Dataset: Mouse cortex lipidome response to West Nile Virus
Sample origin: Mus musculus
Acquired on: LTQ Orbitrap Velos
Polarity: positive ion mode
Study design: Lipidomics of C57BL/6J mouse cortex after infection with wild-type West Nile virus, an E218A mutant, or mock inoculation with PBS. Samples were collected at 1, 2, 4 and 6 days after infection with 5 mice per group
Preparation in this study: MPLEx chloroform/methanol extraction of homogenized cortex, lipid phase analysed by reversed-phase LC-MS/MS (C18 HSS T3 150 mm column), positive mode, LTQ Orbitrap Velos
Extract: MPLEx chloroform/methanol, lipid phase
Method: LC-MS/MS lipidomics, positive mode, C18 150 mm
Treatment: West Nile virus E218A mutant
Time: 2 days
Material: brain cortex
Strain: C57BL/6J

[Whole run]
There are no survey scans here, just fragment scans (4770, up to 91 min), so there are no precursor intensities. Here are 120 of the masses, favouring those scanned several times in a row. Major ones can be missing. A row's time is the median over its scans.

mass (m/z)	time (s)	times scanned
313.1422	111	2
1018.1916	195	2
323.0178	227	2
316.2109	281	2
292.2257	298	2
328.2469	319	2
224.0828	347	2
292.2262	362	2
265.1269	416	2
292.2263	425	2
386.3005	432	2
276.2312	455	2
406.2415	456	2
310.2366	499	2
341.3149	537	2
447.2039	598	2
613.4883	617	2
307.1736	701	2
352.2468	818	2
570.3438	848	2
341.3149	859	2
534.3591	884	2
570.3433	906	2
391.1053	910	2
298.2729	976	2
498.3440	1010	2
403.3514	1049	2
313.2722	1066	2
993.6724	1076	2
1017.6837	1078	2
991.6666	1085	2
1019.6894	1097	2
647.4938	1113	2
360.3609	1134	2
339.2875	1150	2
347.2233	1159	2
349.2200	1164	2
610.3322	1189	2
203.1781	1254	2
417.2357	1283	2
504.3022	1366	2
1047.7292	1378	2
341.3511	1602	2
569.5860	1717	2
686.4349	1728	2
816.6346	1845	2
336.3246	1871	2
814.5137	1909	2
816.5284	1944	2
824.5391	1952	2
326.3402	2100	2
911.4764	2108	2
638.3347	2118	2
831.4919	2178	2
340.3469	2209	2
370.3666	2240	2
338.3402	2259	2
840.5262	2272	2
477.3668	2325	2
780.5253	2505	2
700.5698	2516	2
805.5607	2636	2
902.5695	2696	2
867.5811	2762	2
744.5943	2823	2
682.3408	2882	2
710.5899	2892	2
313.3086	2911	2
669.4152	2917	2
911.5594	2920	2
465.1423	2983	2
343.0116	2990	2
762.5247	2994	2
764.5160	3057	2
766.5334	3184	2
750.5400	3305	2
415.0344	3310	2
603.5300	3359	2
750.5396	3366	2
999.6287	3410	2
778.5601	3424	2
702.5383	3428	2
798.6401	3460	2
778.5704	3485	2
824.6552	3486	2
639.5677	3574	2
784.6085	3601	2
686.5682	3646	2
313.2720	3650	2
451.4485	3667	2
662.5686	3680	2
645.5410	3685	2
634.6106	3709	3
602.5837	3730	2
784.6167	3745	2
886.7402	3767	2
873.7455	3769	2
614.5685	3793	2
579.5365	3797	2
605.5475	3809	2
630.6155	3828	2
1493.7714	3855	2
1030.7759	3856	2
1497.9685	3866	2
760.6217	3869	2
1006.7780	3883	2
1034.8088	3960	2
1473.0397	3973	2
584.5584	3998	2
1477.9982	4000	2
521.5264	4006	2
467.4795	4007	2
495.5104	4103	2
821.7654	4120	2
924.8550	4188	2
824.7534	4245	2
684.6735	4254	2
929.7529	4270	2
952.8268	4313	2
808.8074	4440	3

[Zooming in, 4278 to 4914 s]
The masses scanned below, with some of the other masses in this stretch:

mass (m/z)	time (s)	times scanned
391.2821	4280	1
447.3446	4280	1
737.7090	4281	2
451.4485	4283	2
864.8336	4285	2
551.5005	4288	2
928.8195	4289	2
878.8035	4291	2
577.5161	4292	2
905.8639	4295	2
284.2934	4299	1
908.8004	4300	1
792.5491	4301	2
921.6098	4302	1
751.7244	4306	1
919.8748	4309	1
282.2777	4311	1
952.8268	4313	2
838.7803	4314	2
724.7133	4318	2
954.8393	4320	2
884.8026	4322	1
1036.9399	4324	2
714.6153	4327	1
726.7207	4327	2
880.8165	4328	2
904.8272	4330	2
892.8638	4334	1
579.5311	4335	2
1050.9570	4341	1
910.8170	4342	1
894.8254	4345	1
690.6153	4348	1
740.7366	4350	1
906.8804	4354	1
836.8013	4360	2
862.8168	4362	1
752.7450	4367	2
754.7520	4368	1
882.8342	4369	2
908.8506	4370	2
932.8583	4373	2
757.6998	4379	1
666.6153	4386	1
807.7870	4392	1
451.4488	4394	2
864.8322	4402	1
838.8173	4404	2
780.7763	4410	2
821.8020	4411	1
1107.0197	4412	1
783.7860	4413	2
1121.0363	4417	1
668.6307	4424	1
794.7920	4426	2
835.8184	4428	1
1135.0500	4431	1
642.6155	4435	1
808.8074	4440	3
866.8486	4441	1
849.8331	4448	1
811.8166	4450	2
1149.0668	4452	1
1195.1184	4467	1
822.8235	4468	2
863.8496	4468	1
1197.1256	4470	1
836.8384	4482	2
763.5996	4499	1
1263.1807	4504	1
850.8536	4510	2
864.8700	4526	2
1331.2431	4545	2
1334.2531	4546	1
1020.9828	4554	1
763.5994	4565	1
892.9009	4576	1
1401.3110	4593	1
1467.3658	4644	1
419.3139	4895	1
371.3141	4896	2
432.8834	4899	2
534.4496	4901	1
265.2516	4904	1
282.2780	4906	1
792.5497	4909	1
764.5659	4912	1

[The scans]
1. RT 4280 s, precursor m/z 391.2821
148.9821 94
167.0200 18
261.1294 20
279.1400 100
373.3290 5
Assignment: Ion formula probably C24H39O4+. A better scan would help confirm this. Much of the strong signal is not assigned to this ion.

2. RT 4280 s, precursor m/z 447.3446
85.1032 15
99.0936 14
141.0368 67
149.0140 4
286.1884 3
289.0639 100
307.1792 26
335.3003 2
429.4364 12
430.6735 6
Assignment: Ion formula probably C28H47O4+. A better scan would help confirm this. Much of the strong signal is not assigned to this ion.

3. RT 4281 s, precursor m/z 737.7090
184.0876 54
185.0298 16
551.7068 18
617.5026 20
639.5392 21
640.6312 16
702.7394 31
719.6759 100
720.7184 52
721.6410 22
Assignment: Ion formula probably C46H93N2O4+. This ion alone may not settle the call.

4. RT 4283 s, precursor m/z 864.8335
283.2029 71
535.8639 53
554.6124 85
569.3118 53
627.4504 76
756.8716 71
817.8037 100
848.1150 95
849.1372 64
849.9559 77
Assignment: Ion formula probably C55H110NO5+. A better scan would help confirm this.

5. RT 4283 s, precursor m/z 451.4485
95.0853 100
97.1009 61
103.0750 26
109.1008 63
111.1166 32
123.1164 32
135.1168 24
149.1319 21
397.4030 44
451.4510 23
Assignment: Ion formula probably C30H59O2+. A better scan would help confirm this. Estimated probability 0.79.
Fragment ions:
- 95.0853: C7H11+
- 97.1009: C7H13+
- 103.0750: C5H11O2+
- 109.1008: C8H13+
- 111.1166: C8H15+
- 123.1164: C9H15+
- 135.1168: C10H15+
- 149.1319: C11H17+
- 397.4030: C26H53O2+
- 451.4510: C30H59O2+ precursor

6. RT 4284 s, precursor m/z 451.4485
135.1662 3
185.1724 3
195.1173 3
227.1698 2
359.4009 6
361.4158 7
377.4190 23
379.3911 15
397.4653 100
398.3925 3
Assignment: Ion formula probably C30H59O2+. A better scan would help confirm this. Much of the strong signal is not assigned to this ion.

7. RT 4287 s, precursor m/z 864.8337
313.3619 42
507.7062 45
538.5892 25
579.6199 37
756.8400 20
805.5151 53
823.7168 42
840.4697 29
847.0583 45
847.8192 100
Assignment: Ion formula probably C55H110NO5+.

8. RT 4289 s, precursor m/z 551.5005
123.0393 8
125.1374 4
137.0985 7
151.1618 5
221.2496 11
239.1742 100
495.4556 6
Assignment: Ion formula C35H67O4+; adduct and structure open. A better scan would help confirm this.

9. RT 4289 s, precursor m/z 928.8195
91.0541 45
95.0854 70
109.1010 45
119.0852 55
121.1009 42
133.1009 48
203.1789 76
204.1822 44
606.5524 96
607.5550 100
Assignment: Ion formula probably C59H108NO6+. What was isolated is the M+2 isotope of that ion. Estimated probability 0.66.

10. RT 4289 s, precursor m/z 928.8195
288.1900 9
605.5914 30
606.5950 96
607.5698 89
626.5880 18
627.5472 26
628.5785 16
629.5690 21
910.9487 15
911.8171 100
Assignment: Ion formula probably C59H108NO6+. What was isolated is the M+2 isotope of that ion. Estimated probability 0.70.

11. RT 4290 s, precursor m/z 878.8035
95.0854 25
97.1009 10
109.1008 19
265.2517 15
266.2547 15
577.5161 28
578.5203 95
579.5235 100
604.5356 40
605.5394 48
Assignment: Ion formula probably C55H106NO6+. What was isolated is the M+2 isotope of that ion. Estimated probability 0.66.

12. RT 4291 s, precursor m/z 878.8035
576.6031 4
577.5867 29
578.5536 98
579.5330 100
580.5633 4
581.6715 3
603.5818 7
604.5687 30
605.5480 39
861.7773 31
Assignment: Ion formula probably C55H106NO6+. What was isolated is the M+2 isotope of that ion. Estimated probability 0.80.

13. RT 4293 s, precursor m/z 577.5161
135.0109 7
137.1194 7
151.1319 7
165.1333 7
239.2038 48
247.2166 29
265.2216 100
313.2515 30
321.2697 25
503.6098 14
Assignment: Ion formula C37H69O4+; adduct and structure open. A better scan would help confirm this.

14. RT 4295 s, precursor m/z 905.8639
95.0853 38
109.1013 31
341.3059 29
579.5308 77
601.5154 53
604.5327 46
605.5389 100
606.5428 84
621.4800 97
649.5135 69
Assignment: Ion formula probably C57H113N2O5+. This ion alone may not settle the call.

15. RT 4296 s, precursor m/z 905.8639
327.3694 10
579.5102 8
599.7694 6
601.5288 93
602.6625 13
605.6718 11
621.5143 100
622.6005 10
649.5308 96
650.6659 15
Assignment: Ion formula probably C57H113N2O5+. This ion alone may not settle the call.

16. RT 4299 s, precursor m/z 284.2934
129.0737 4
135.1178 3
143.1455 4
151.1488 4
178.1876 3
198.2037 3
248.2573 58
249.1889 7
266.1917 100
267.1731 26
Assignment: Ion formula probably C18H38NO+.

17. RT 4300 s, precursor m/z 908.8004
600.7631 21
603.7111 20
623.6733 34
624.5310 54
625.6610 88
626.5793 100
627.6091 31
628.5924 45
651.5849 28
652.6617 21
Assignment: Ion formula probably C59H106NO5+. This ion alone may not settle the call. Estimated probability 0.50.
Fragment ions:
- 624.5310: C41H70NO3+
- 625.6610: C45H85+
- 627.6091: C43H79O2+
- 628.5924: C46H76+•
- 652.6617: C42H86NO3+

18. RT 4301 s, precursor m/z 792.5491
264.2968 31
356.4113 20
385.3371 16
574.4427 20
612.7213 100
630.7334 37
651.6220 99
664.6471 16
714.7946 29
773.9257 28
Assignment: Ion formula C45H79NO8P+; adduct and structure open. A better scan would help confirm this.

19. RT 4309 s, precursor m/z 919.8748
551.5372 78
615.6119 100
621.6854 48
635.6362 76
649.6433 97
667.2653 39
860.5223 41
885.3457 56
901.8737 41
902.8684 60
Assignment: Ion formula probably C58H115N2O5+. A better scan would help confirm this.

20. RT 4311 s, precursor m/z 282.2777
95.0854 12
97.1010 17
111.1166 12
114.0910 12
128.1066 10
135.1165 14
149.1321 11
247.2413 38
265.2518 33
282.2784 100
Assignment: Tentatively the lipid FA 18:1 amide (C18H35NO, [M+H]+). Estimated probability 0.51.
Fragment ions:
- 95.0854: C7H11+
- 97.1010: C7H13+
- 111.1166: C8H15+
- 114.0910: C6H12NO+
- 128.1066: C7H14NO+
- 135.1165: C10H15+
- 149.1321: C11H17+
- 247.2413: C18H31+
- 265.2518: C18H33O+
- 282.2784: C18H36NO+ precursor

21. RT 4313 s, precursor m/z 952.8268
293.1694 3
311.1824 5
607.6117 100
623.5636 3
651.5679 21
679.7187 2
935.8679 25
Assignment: Ion formula C61H110NO6+; adduct and structure open. A better scan would help confirm this.

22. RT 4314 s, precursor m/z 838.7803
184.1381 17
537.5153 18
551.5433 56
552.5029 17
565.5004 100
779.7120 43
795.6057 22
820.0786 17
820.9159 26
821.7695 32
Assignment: Ion formula probably C52H104NO6+.

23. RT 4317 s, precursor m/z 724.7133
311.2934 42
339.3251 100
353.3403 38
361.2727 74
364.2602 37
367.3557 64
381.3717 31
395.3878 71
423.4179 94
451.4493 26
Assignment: Ion formula probably C46H94NO4+. Estimated probability 0.80.
Fragment ions:
- 311.2934: C20H39O2+
- 339.3251: C22H43O2+
- 353.3403: C23H45O2+
- 367.3557: C24H47O2+
- 381.3717: C25H49O2+
- 395.3878: C26H51O2+
- 423.4179: C28H55O2+
- 451.4493: C30H59O2+

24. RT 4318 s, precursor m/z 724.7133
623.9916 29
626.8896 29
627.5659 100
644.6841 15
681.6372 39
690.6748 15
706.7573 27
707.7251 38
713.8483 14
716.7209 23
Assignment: Ion formula probably C46H94NO4+. A better scan would help confirm this.

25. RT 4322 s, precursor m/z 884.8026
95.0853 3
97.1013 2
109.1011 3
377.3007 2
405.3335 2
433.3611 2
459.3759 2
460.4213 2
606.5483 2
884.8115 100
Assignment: Low-mass fragments fit 109.1011 C8H13+, 97.1013 C7H13+, 95.0853 C7H11+.

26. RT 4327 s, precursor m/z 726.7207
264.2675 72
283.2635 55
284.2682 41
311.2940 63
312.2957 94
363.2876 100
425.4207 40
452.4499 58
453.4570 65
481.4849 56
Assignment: Unassigned.

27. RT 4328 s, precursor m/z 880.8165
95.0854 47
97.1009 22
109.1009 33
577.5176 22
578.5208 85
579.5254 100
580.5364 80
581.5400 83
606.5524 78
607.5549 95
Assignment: Low-mass fragments fit 109.1009 C8H13+, 97.1009 C7H13+, 95.0854 C7H11+.

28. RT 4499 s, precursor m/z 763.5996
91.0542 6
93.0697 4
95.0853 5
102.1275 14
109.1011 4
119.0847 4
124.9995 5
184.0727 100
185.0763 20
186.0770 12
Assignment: Low-mass fragments fit 102.1275 C6H16N+, 95.0853 C7H11+, 91.0542 C7H7+.

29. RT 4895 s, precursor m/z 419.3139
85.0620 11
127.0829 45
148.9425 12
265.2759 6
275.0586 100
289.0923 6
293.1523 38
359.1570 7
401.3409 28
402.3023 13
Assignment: Ion formula C26H43O4+; adduct and structure open. A better scan would help confirm this. Much of the strong signal is not assigned to this ion.

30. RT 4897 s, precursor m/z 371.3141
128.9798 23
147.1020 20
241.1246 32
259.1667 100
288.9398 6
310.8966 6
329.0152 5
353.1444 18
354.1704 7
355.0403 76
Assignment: Ion formula probably C22H43O4+. Much of the strong signal is not assigned to this ion.

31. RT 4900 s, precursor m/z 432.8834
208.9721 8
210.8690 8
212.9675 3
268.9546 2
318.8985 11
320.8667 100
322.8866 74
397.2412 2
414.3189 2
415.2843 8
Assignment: Likely inorganic or metal-containing ion. A better scan would help confirm this. Estimated probability 0.77.

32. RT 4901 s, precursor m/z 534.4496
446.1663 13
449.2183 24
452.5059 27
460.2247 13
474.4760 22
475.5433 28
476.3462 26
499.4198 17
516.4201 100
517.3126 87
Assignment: Ion formula probably C33H60NO4+. A better scan would help confirm this.

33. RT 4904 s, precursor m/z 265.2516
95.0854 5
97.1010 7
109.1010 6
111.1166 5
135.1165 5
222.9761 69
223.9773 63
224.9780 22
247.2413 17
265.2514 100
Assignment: Ion formula C18H33O+; adduct and structure open.

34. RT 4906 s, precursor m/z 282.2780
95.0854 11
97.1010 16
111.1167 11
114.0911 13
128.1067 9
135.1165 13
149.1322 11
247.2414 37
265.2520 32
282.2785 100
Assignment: Tentatively the lipid FA 18:1 amide (C18H35NO, [M+H]+). Estimated probability 0.50.
Fragment ions:
- 95.0854: C7H11+
- 97.1010: C7H13+
- 111.1167: C8H15+
- 114.0911: C6H12NO+
- 128.1067: C7H14NO+
- 135.1165: C10H15+
- 149.1322: C11H17+
- 247.2414: C18H31+
- 265.2520: C18H33O+
- 282.2785: C18H36NO+ precursor

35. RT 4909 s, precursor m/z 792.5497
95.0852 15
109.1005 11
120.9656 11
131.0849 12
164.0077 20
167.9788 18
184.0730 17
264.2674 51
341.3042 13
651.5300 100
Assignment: Ion formula C45H79NO8P+; adduct and structure open.

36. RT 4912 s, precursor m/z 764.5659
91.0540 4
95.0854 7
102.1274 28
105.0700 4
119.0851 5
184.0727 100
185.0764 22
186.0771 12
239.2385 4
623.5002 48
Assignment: Low-mass fragments fit 102.1274 C6H16N+, 95.0854 C7H11+.

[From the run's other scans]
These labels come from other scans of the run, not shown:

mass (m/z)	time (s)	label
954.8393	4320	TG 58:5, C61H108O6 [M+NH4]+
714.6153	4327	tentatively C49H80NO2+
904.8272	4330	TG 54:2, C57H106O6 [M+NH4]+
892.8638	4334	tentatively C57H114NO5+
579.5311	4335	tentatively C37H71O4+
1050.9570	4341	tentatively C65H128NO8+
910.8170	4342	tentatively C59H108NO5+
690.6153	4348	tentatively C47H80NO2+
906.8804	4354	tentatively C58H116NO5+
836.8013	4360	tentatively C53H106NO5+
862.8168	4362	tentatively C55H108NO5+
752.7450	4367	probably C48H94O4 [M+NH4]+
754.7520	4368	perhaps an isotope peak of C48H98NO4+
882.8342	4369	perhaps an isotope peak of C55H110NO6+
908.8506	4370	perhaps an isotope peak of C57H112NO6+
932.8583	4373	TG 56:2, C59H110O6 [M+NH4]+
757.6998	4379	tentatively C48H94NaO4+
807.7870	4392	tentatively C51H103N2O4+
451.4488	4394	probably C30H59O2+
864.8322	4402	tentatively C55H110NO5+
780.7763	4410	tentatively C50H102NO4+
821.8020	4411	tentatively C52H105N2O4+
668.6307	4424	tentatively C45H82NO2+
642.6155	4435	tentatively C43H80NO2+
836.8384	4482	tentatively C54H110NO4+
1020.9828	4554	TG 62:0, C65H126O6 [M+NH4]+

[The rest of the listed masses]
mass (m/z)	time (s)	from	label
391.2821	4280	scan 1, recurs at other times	tentatively C24H39O4+ (the spectrum may be mixed) (perhaps background, or a peak's tail)
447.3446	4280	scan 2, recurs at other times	tentatively C28H47O4+ (the spectrum may be mixed) (perhaps background, or a peak's tail)
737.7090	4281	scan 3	tentatively C46H93N2O4+
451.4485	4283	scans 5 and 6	tentatively C30H59O2+
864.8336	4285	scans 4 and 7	tentatively C55H110NO5+
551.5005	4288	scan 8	probably C35H67O4+
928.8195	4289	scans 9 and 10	perhaps an isotope peak of C59H108NO6+
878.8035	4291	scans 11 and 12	perhaps an isotope peak of C55H106NO6+
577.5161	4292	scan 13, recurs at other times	probably C37H69O4+ (perhaps background, or a peak's tail)
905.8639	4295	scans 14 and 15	tentatively C57H113N2O5+
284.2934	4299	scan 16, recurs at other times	tentatively C18H38NO+ (perhaps background, or a peak's tail)
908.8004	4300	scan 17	tentatively C59H106NO5+
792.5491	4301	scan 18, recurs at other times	probably C45H79NO8P+ (perhaps background, or a peak's tail)
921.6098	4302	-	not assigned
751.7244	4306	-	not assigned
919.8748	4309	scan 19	tentatively C58H115N2O5+
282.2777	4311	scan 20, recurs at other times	tentatively FA 18:1 amide, C18H35NO [M+H]+, usually a lab contaminant (perhaps background, or a peak's tail)
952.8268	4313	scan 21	probably C61H110NO6+
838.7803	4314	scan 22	tentatively C52H104NO6+
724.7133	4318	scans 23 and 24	tentatively C46H94NO4+
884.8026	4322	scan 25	not assigned
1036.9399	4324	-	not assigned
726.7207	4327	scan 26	not assigned
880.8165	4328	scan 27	not assigned
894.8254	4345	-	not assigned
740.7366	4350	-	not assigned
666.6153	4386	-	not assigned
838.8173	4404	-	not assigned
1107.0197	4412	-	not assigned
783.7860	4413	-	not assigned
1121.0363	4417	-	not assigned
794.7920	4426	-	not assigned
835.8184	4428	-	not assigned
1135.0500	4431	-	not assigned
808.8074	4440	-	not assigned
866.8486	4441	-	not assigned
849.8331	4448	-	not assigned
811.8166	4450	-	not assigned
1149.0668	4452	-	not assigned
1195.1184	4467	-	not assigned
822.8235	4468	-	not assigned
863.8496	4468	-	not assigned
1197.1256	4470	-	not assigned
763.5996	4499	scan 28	not assigned
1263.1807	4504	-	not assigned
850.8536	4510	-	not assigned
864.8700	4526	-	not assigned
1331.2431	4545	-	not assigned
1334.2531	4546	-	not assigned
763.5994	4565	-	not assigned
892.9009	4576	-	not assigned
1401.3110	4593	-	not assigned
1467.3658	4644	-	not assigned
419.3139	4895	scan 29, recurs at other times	probably C26H43O4+ (the spectrum may be mixed) (perhaps background, or a peak's tail)
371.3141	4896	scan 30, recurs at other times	tentatively C22H43O4+ (the spectrum may be mixed) (perhaps background, or a peak's tail)
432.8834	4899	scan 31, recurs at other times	probably an inorganic or metal-containing ion (perhaps background, or a peak's tail)
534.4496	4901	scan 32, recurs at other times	tentatively C33H60NO4+ (perhaps background, or a peak's tail)
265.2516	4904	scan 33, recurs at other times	probably C18H33O+ (perhaps background, or a peak's tail)
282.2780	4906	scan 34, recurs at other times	tentatively FA 18:1 amide, C18H35NO [M+H]+, usually a lab contaminant (perhaps background, or a peak's tail)
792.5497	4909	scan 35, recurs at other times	probably C45H79NO8P+ (perhaps background, or a peak's tail)
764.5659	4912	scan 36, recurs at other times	not assigned (perhaps background, or a peak's tail)